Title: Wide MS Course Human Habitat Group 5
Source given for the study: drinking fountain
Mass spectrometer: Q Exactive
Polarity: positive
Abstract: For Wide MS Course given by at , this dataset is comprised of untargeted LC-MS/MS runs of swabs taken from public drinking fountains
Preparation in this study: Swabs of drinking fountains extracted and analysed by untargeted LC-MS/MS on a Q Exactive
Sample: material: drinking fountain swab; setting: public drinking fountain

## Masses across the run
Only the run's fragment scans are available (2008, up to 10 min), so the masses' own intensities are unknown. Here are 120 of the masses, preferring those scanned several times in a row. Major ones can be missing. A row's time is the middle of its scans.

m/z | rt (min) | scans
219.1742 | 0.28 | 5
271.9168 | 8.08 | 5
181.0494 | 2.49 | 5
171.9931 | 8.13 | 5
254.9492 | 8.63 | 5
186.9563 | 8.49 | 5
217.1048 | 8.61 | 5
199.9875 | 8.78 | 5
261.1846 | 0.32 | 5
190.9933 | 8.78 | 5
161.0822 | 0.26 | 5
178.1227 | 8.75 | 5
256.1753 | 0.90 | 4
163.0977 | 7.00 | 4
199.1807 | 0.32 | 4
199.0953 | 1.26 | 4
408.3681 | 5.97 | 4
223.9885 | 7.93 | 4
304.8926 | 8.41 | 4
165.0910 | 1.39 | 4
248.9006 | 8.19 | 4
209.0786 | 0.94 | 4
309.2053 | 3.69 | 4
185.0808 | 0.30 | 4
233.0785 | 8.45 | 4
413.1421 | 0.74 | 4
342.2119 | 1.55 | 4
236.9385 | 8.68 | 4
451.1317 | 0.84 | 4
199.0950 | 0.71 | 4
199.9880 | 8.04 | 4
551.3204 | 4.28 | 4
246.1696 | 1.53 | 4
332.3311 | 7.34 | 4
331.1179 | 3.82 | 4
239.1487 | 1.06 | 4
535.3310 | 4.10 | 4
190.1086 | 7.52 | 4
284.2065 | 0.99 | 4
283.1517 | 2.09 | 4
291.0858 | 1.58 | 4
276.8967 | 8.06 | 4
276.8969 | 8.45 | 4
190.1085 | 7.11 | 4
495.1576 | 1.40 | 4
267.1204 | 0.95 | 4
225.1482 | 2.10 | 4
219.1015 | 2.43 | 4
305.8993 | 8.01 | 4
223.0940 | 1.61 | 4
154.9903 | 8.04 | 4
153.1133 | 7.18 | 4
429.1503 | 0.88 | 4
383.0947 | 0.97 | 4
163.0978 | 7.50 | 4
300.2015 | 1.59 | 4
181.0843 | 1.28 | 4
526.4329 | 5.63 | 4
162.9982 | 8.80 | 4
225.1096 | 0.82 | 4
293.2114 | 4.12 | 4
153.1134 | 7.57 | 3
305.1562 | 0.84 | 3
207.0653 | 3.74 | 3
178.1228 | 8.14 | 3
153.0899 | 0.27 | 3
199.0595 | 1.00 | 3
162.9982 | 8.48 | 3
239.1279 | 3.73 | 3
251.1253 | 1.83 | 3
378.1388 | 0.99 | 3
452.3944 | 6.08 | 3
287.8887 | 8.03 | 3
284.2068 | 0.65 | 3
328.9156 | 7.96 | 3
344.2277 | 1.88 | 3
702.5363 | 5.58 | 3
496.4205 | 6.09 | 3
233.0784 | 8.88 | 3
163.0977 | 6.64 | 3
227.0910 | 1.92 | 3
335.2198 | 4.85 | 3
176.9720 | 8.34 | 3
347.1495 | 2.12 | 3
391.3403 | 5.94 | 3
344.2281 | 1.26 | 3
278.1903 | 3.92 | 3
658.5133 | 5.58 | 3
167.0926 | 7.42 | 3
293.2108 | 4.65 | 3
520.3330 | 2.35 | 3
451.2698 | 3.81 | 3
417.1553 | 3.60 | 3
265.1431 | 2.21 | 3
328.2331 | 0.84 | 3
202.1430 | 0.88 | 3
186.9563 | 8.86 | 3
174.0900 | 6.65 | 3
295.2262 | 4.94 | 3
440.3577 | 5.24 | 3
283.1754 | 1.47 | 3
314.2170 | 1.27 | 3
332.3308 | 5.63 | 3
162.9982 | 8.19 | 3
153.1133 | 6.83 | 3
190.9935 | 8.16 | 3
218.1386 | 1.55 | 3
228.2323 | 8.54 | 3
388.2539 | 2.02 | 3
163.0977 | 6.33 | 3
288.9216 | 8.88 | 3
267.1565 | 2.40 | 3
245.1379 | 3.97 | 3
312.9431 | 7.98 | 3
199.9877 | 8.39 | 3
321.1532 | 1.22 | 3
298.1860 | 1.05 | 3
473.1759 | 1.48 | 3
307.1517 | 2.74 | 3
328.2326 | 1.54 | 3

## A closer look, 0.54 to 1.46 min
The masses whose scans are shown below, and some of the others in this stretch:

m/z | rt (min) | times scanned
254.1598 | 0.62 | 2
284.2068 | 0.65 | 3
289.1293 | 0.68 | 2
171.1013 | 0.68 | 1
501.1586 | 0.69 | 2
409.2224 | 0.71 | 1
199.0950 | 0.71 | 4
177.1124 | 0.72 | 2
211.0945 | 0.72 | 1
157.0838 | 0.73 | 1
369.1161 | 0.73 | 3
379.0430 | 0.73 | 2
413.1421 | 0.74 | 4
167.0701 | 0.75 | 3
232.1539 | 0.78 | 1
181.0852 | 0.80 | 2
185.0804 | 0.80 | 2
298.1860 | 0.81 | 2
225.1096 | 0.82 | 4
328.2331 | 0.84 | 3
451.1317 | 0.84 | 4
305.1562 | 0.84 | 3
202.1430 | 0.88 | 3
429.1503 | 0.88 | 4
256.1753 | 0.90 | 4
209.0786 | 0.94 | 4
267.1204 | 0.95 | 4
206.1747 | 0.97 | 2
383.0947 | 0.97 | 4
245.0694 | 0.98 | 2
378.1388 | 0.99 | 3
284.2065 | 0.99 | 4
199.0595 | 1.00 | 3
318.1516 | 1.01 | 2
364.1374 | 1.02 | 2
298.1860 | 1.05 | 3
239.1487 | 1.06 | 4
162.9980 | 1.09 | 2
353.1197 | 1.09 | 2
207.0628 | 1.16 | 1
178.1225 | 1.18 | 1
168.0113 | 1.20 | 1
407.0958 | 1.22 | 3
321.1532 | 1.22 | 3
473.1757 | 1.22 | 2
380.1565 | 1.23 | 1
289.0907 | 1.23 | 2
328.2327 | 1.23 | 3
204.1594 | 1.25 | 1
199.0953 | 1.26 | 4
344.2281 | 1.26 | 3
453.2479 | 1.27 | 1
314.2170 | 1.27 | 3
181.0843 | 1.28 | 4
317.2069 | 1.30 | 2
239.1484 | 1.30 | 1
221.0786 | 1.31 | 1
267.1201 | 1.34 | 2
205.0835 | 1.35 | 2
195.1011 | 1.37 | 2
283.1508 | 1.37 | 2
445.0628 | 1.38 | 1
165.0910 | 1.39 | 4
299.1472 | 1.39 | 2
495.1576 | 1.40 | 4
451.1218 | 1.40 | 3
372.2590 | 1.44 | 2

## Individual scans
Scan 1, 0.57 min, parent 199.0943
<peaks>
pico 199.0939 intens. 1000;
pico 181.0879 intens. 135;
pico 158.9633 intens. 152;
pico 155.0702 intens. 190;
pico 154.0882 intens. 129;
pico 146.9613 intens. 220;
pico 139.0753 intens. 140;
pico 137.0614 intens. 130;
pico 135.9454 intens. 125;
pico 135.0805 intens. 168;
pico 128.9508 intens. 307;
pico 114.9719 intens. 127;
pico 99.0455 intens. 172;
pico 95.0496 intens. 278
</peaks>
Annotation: No confident match or formula.

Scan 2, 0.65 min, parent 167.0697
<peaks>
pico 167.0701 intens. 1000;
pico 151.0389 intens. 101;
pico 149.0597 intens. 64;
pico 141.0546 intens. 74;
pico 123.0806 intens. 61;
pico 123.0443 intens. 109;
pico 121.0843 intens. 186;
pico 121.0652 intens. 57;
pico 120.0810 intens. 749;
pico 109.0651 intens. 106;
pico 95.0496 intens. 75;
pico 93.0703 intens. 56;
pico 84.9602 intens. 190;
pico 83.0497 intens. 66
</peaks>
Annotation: Small ions: 123.0806 C8H11O+, 123.0443 C7H7O2+, 121.0652 C8H9O+, 109.0651 C7H9O+, 95.0496 C6H7O+, 93.0703 C7H9+, 83.0497 C5H7O+.

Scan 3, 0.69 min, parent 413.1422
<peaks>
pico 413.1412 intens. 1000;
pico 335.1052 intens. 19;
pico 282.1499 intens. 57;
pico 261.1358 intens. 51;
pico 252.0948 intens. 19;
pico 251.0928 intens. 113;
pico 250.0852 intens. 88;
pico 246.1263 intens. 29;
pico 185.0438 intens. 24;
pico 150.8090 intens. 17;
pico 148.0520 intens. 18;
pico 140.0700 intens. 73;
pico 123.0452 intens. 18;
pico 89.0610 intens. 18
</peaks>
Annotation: Composition C17H26NaO10+; not identified further. This scan alone may not settle the call.

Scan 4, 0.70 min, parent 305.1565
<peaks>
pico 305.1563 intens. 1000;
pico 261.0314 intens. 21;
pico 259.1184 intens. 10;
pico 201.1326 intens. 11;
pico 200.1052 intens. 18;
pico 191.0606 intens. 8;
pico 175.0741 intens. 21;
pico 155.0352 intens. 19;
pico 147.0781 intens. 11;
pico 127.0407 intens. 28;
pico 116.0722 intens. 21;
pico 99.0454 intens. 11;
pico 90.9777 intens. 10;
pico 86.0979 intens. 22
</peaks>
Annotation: No annotation.

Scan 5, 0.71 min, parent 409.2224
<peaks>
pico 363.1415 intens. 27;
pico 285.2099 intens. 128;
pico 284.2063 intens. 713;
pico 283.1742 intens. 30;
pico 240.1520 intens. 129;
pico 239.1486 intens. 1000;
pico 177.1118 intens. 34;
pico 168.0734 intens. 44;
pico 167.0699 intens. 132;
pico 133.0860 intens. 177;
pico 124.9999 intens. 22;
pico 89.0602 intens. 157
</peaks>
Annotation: Small ions: 89.0602 C4H9O2+. Possible markers: 89.0602 (polyethylene glycol unit).

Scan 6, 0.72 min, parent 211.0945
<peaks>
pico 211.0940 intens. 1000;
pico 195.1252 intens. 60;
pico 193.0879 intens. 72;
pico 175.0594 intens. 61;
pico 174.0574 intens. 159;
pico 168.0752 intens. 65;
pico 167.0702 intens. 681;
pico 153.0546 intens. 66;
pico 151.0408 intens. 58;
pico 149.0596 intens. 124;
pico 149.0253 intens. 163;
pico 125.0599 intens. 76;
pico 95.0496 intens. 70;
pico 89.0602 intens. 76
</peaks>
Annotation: Ion formula probably C9H16NaO4+. This ion alone may not settle the call.

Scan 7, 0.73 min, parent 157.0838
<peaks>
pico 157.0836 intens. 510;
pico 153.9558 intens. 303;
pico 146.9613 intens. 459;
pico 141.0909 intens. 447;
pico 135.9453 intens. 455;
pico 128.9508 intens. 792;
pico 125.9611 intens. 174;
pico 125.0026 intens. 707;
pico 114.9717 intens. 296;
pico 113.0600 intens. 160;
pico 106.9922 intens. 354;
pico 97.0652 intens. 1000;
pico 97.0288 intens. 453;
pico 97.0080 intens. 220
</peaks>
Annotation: Ion formula probably C6H14NaO3+. This spectrum alone may not be enough to confirm it. Much of the strong signal is not assigned to this ion.

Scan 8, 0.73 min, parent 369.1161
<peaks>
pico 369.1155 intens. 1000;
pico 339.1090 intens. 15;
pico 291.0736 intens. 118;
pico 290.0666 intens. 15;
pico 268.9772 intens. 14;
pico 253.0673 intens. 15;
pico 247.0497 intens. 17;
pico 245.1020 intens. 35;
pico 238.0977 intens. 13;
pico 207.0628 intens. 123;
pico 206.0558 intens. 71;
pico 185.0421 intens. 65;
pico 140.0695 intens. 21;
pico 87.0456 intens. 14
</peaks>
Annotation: Ion C15H22NaO9+, likely [M+Na]+ of C15H22O9; structure open. Confidence 0.81.
Annotated peaks: m/z 369.1155 C15H22NaO9+ (precursor); m/z 253.0673 C10H14NaO6+ (loss of C5H8O3); m/z 245.1020 C11H17O6+ (loss of C4H5NaO3); m/z 207.0628 C9H12NaO4+ (loss of C6H10O5); m/z 206.0558 C9H11NaO4+•; m/z 185.0421 C6H10NaO5+ (loss of C9H12O4)

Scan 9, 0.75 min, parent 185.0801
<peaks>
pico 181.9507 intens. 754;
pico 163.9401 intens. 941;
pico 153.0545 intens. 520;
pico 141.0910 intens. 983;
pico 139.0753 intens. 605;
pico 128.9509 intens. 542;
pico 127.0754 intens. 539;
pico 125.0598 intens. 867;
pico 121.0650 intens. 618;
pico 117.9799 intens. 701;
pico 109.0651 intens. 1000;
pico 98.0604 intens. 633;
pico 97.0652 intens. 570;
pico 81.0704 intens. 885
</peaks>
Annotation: Ion C9H13O4+, likely [M+H]+ of C9H12O4; structure open. Confidence 0.78.
Annotated peaks: m/z 153.0545 C8H9O3+ (loss of CH4O); m/z 141.0910 C8H13O2+ (loss of CO2); m/z 139.0753 C8H11O2+ (loss of CH2O2); m/z 127.0754 C7H11O2+ (loss of C2H2O2); m/z 125.0598 C7H9O2+ (loss of C2H4O2); m/z 121.0650 C8H9O+ (loss of CH2O2 + H2O); m/z 109.0651 C7H9O+ (loss of C2H4O3); m/z 97.0652 C6H9O+ (loss of C3H4O3); m/z 81.0704 C6H9+ (loss of C3H4O4)
Chance of each structure for C9H12O4 [M+H]+: Vanylglycol, COc1cc(C(O)CO)ccc1O (0.15); other (0.85)

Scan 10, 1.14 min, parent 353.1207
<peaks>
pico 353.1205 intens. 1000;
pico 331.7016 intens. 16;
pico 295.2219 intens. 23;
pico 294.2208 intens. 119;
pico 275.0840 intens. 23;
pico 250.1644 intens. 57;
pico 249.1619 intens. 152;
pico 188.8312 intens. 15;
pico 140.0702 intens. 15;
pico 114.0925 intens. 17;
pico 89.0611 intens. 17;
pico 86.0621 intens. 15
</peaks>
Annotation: Ion formula probably C15H22NaO8+. This scan alone may not settle the call.

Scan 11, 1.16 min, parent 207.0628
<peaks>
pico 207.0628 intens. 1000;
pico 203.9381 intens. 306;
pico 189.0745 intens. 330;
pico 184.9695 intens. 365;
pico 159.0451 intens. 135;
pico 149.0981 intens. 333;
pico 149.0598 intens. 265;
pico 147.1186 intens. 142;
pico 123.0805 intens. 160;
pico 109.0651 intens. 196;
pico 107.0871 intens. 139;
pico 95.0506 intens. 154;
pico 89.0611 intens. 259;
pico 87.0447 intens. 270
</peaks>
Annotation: Composition C9H12NaO4+; not identified further. This ion alone may not settle the call.

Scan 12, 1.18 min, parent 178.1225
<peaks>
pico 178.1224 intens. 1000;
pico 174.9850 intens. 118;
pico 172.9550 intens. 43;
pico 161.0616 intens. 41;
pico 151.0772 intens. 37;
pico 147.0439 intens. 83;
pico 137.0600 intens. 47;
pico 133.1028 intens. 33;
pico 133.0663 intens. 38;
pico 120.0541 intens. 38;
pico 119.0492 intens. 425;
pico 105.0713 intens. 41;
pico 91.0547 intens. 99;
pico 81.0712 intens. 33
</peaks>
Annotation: Ion formula probably C11H16NO+. Confidence 0.88.
Annotated peaks: m/z 178.1224 C11H16NO+ (precursor); m/z 119.0492 C8H7O+ (loss of C3H9N); m/z 91.0547 C7H7+ (loss of C4H9NO)

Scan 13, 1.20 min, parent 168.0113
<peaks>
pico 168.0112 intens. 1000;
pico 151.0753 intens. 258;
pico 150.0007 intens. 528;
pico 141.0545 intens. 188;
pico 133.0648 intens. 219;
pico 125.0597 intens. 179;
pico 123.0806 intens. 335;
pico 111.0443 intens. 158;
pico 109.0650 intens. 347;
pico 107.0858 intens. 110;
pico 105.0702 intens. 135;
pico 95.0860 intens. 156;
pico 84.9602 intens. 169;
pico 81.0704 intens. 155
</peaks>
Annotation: Ion formula probably C7H6NO2S+. Much of the strong signal is not assigned to this ion.

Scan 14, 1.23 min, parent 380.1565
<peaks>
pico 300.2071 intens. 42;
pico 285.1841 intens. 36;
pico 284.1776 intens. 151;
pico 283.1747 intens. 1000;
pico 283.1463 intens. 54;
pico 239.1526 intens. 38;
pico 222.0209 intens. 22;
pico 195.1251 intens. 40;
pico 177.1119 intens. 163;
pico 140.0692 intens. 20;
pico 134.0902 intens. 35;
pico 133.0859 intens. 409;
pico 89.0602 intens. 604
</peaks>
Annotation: Tentatively O=S(=O)(O)OCCOCCOCCOCCOCCOCCO (C12H26O10S, [M+NH4]+). Confidence 0.62. Likely class: Organic sulfuric acids and derivatives.
Annotated peaks: m/z 283.1747 C12H27O7+ (loss of H3NO3S); m/z 177.1119 C8H17O4+; m/z 89.0602 C4H9O2+
Chance of each structure for C12H26O10S [M+NH4]+: O=S(=O)(O)OCCOCCOCCOCCOCCOCCO (0.62); other (0.38)

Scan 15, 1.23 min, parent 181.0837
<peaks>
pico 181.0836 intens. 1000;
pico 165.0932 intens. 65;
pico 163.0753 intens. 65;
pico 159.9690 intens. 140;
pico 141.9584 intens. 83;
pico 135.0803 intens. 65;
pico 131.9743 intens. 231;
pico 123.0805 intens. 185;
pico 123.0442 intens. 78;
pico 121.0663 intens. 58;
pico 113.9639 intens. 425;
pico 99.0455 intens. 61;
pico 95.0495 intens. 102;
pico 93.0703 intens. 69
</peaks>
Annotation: Ion formula probably C8H14NaO3+. This spectrum alone may not be enough to confirm it.

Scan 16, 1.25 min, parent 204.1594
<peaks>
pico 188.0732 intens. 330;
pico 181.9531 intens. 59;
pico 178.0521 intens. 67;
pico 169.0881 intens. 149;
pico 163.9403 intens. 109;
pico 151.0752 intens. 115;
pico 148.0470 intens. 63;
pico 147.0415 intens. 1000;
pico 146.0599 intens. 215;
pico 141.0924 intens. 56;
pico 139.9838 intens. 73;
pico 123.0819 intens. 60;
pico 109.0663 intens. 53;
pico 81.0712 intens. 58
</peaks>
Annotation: Ion formula probably C10H22NO3+. This spectrum alone may not be enough to confirm it. Much of the strong signal is not assigned to this ion.

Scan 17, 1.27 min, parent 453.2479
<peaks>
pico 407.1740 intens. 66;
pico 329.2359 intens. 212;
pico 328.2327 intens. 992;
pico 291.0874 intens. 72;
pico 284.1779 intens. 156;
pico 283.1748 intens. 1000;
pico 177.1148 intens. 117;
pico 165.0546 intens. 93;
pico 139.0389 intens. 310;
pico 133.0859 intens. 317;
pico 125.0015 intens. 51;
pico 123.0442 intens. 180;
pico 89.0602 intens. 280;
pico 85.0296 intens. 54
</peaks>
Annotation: Small ions: 123.0442 C7H7O2+, 89.0602 C4H9O2+. Possible markers: 89.0602 (polyethylene glycol unit).

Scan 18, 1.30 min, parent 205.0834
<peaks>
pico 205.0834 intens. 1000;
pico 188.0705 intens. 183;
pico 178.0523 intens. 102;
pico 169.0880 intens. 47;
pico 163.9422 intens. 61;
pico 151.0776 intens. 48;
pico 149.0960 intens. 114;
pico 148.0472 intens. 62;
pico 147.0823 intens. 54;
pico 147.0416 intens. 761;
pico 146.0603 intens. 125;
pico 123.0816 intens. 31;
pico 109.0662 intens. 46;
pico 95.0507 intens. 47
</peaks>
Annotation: Ion formula probably C10H14NaO3+. This scan alone may not settle the call. Confidence 0.80.
Annotated peaks: m/z 205.0834 C10H14NaO3+ (precursor); m/z 147.0416 C7H8NaO2+ (loss of C3H6O)

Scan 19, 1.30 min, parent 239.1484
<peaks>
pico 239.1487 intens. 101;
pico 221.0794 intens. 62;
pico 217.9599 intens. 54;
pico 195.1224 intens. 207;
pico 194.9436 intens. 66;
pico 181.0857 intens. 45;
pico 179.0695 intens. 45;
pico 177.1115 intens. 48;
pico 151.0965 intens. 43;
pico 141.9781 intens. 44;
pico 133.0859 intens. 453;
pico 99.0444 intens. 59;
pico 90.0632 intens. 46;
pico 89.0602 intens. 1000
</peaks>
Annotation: Tentatively pentaethylene glycol, OCCOCCOCCOCCOCCO (C10H22O6, [M+H]+). Confidence 0.52.
Annotated peaks: m/z 239.1487 C10H23O6+ (precursor); m/z 195.1224 C8H19O5+ (loss of C2H4O); m/z 177.1115 C8H17O4+ (loss of C2H6O2); m/z 151.0965 C6H15O4+ (loss of C4H8O2); m/z 99.0444 C5H7O2+; m/z 89.0602 C4H9O2+ (loss of C6H14O4)
Chance of each structure for C10H22O6 [M+H]+: pentaethylene glycol, OCCOCCOCCOCCOCCO (0.52); other (0.48)

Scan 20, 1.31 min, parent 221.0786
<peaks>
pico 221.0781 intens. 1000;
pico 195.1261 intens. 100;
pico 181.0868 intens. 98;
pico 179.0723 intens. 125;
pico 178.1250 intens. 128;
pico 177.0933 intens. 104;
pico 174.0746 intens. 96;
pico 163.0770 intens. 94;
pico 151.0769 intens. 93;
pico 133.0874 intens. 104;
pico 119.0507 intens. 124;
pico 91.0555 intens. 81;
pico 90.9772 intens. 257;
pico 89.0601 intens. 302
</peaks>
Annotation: Ion formula probably C10H14NaO4+.

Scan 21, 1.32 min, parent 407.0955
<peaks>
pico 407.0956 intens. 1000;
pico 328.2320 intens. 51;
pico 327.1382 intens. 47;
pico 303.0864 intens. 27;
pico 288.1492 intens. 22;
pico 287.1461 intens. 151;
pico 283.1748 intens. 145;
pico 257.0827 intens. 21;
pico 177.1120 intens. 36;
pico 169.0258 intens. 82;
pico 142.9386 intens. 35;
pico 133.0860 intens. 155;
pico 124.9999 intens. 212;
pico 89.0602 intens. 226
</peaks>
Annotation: Mass differences fit SO3 to 327.1382. Small ions: 89.0602 C4H9O2+. Possible markers: 89.0602 (polyethylene glycol unit).

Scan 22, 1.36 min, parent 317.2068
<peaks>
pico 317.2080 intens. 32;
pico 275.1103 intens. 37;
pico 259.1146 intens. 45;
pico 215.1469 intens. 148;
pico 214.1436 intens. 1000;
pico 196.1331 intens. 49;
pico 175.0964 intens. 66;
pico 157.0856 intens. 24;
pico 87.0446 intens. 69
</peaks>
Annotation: Tentative formulas, best first: C15H29N2O5+ 0.72. The first would be C15H28N2O5 as [M+H]+. If C15H29N2O5+: assigned product ions: 214.1436 C11H20NO3+, 196.1331 C11H18NO2+, 175.0964 C8H15O4+, 87.0446 C4H7O2+.

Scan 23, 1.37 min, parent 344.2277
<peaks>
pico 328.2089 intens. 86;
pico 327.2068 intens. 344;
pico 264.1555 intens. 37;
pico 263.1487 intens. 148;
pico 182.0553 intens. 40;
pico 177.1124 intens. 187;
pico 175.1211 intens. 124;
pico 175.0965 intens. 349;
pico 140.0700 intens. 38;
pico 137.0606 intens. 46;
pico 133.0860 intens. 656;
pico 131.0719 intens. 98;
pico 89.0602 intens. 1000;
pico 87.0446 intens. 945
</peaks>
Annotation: Likely heptaethylene glycol, OCCOCCOCCOCCOCCOCCOCCO (C14H30O8, [M+NH4]+). Confidence 0.83.
Annotated peaks: m/z 263.1487 C12H23O6+; m/z 177.1124 C8H17O4+ from *CCOCCOCCOCCO; m/z 175.0965 C8H15O4+; m/z 137.0606 C8H9O2+; m/z 89.0602 C4H9O2+ from *CCOCCO; m/z 87.0446 C4H7O2+
Chance of each structure for C14H30O8 [M+NH4]+: heptaethylene glycol, OCCOCCOCCOCCOCCOCCOCCO (0.83); other (0.17)

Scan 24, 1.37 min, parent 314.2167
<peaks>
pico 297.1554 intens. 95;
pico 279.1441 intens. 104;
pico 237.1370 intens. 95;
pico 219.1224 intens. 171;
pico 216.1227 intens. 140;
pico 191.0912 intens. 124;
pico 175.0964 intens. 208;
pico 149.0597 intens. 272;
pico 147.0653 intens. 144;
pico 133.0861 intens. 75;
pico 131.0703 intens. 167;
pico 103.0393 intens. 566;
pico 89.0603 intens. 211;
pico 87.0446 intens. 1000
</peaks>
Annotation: Ion formula probably C13H32NO7+. This spectrum alone may not be enough to confirm it. Confidence 0.68.
Annotated peaks: m/z 219.1224 C10H19O5+; m/z 216.1227 C10H18NO4+; m/z 149.0597 C9H9O2+; m/z 147.0653 C6H11O4+; m/z 131.0703 C6H11O3+; m/z 103.0393 C4H7O3+; m/z 89.0603 C4H9O2+; m/z 87.0446 C4H7O2+
Chance of each structure for C13H28O7 [M+NH4]+: hexaethylene glycol monomethyl ether, COCCOCCOCCOCCOCCOCCO (0.21); OCCCOCCOCCOCCOCCOCCO (0.04); other (0.75)

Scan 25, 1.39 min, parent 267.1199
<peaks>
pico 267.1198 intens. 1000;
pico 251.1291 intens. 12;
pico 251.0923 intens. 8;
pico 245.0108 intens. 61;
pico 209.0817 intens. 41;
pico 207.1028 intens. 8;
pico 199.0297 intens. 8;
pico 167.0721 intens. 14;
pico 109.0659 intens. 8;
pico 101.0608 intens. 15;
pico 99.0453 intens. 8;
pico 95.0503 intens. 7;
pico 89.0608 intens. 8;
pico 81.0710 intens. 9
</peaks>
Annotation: Ion formula probably C12H20NaO5+. This scan alone may not settle the call.

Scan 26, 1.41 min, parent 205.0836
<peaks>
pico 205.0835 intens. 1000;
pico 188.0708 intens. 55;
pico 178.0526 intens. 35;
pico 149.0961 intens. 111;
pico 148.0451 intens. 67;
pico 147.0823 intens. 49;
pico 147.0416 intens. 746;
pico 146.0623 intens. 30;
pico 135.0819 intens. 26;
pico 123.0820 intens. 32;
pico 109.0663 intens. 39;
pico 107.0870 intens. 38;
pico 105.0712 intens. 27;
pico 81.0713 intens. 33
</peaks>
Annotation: Ion formula probably C10H14NaO3+. This scan alone may not settle the call. Confidence 0.80.
Annotated peaks: m/z 205.0835 C10H14NaO3+ (precursor); m/z 147.0416 C7H8NaO2+ (loss of C3H6O)

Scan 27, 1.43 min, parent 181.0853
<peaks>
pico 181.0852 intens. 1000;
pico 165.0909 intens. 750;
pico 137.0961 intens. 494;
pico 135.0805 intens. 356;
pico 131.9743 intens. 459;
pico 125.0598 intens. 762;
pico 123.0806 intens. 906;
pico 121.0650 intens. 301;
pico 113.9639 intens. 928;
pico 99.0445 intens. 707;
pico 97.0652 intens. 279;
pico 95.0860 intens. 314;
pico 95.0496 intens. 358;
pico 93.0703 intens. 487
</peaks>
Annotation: Ion formula probably C10H13O3+. Confidence 0.88.
Annotated peaks: m/z 181.0852 C10H13O3+ (precursor); m/z 137.0961 C9H13O+ (loss of CO2); m/z 135.0805 C9H11O+ (loss of CH2O2); m/z 125.0598 C7H9O2+ (loss of C3H4O); m/z 123.0806 C8H11O+ (loss of C2H2O2); m/z 121.0650 C8H9O+ (loss of C2H4O2); m/z 99.0445 C5H7O2+ (loss of C5H6O); m/z 97.0652 C6H9O+ (loss of C4H4O2); m/z 95.0860 C7H11+ (loss of C3H2O3); m/z 95.0496 C6H7O+ (loss of C4H6O2); m/z 93.0703 C7H9+ (loss of C3H4O3)

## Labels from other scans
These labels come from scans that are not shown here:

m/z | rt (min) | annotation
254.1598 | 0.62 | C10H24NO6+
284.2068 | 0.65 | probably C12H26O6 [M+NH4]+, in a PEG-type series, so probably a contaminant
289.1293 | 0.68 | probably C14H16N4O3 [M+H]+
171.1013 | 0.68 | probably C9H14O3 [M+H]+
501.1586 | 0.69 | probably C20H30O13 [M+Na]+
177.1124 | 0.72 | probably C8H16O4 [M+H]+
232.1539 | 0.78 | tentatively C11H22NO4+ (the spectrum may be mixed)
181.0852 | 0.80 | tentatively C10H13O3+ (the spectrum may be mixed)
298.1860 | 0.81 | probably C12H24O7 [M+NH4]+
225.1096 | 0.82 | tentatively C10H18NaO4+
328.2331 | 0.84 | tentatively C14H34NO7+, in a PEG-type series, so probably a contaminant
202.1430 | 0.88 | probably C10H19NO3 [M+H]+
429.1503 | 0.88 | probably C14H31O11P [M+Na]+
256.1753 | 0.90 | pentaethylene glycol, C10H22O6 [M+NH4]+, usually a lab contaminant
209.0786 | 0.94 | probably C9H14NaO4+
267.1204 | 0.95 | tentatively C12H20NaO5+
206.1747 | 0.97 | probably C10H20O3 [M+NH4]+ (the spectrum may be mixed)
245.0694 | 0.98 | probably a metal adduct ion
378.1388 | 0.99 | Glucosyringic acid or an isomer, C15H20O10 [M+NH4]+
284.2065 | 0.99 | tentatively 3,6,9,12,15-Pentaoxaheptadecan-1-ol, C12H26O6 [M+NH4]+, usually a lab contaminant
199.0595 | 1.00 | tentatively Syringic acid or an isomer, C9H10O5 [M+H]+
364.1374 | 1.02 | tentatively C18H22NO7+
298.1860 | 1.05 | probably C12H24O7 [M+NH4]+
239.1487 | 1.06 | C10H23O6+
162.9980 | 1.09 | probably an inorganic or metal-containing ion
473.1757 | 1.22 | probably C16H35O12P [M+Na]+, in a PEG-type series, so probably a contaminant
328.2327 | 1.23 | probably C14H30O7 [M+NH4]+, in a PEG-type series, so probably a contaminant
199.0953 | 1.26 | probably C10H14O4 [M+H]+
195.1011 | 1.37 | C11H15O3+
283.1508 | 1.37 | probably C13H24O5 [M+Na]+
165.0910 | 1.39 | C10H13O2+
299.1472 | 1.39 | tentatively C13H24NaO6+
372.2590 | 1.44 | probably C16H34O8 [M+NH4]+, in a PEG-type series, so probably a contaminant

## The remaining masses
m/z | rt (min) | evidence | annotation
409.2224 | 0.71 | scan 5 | no label
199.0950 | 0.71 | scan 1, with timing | probably [M+Na]+ of the molecule that gives 177.1124 (C8H16O4)
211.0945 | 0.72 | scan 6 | tentatively C9H16NaO4+
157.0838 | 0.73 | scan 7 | tentatively C6H14NaO3+ (the spectrum may be mixed)
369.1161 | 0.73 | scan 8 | probably C15H22O9 [M+Na]+
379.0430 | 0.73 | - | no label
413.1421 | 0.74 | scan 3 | probably C17H26NaO10+
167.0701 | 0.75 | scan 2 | no label
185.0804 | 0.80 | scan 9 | probably C9H12O4 [M+H]+
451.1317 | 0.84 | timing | probably [M+2Na-H]+ of the molecule that gives 429.1503 (C14H31O11P)
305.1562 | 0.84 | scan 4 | no label
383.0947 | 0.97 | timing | probably [M+Na]+ of the molecule that gives 378.1388 (Glucosyringic acid or an isomer)
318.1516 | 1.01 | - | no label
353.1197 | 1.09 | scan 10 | tentatively C15H22NaO8+
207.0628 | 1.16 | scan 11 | probably C9H12NaO4+
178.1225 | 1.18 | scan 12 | tentatively C11H16NO+
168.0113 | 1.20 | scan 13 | tentatively C7H6NO2S+ (the spectrum may be mixed)
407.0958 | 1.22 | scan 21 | no label
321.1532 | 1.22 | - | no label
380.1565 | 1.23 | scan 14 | tentatively O=S(=O)(O)OCCOCCOCCOCCOCCOCCO, C12H26O10S [M+NH4]+, usually a lab contaminant
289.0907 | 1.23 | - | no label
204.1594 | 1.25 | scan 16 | tentatively C10H22NO3+ (the spectrum may be mixed)
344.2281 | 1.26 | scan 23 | likely heptaethylene glycol, C14H30O8 [M+NH4]+, usually a lab contaminant
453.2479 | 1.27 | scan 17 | no label
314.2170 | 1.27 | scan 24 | tentatively C13H32NO7+
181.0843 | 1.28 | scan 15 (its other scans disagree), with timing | tentatively C8H14NaO3+, though it may just be [M+H-H2O]+ of the molecule that gives 199.0953 (C10H14O4)
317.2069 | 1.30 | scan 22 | no label
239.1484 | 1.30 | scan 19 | tentatively pentaethylene glycol, C10H22O6 [M+H]+, usually a lab contaminant
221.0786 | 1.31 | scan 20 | tentatively C10H14NaO4+
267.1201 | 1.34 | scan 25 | tentatively C12H20NaO5+
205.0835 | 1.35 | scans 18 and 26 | tentatively C10H14NaO3+
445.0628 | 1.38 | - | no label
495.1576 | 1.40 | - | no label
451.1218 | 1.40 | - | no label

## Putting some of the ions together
- At 0.72 min, 2 masses probably come from one molecule, C8H16O4: 177.1124 [M+H]+ and 199.0950 [M+Na]+.
- At 0.88 min, 2 masses probably come from one molecule, C14H31O11P: 429.1503 [M+Na]+ and 451.1317 [M+2Na-H]+.
- At 0.99 min, 2 masses probably come from one molecule, Glucosyringic acid or an isomer (C15H20O10): 378.1388 [M+NH4]+ and 383.0947 [M+Na]+.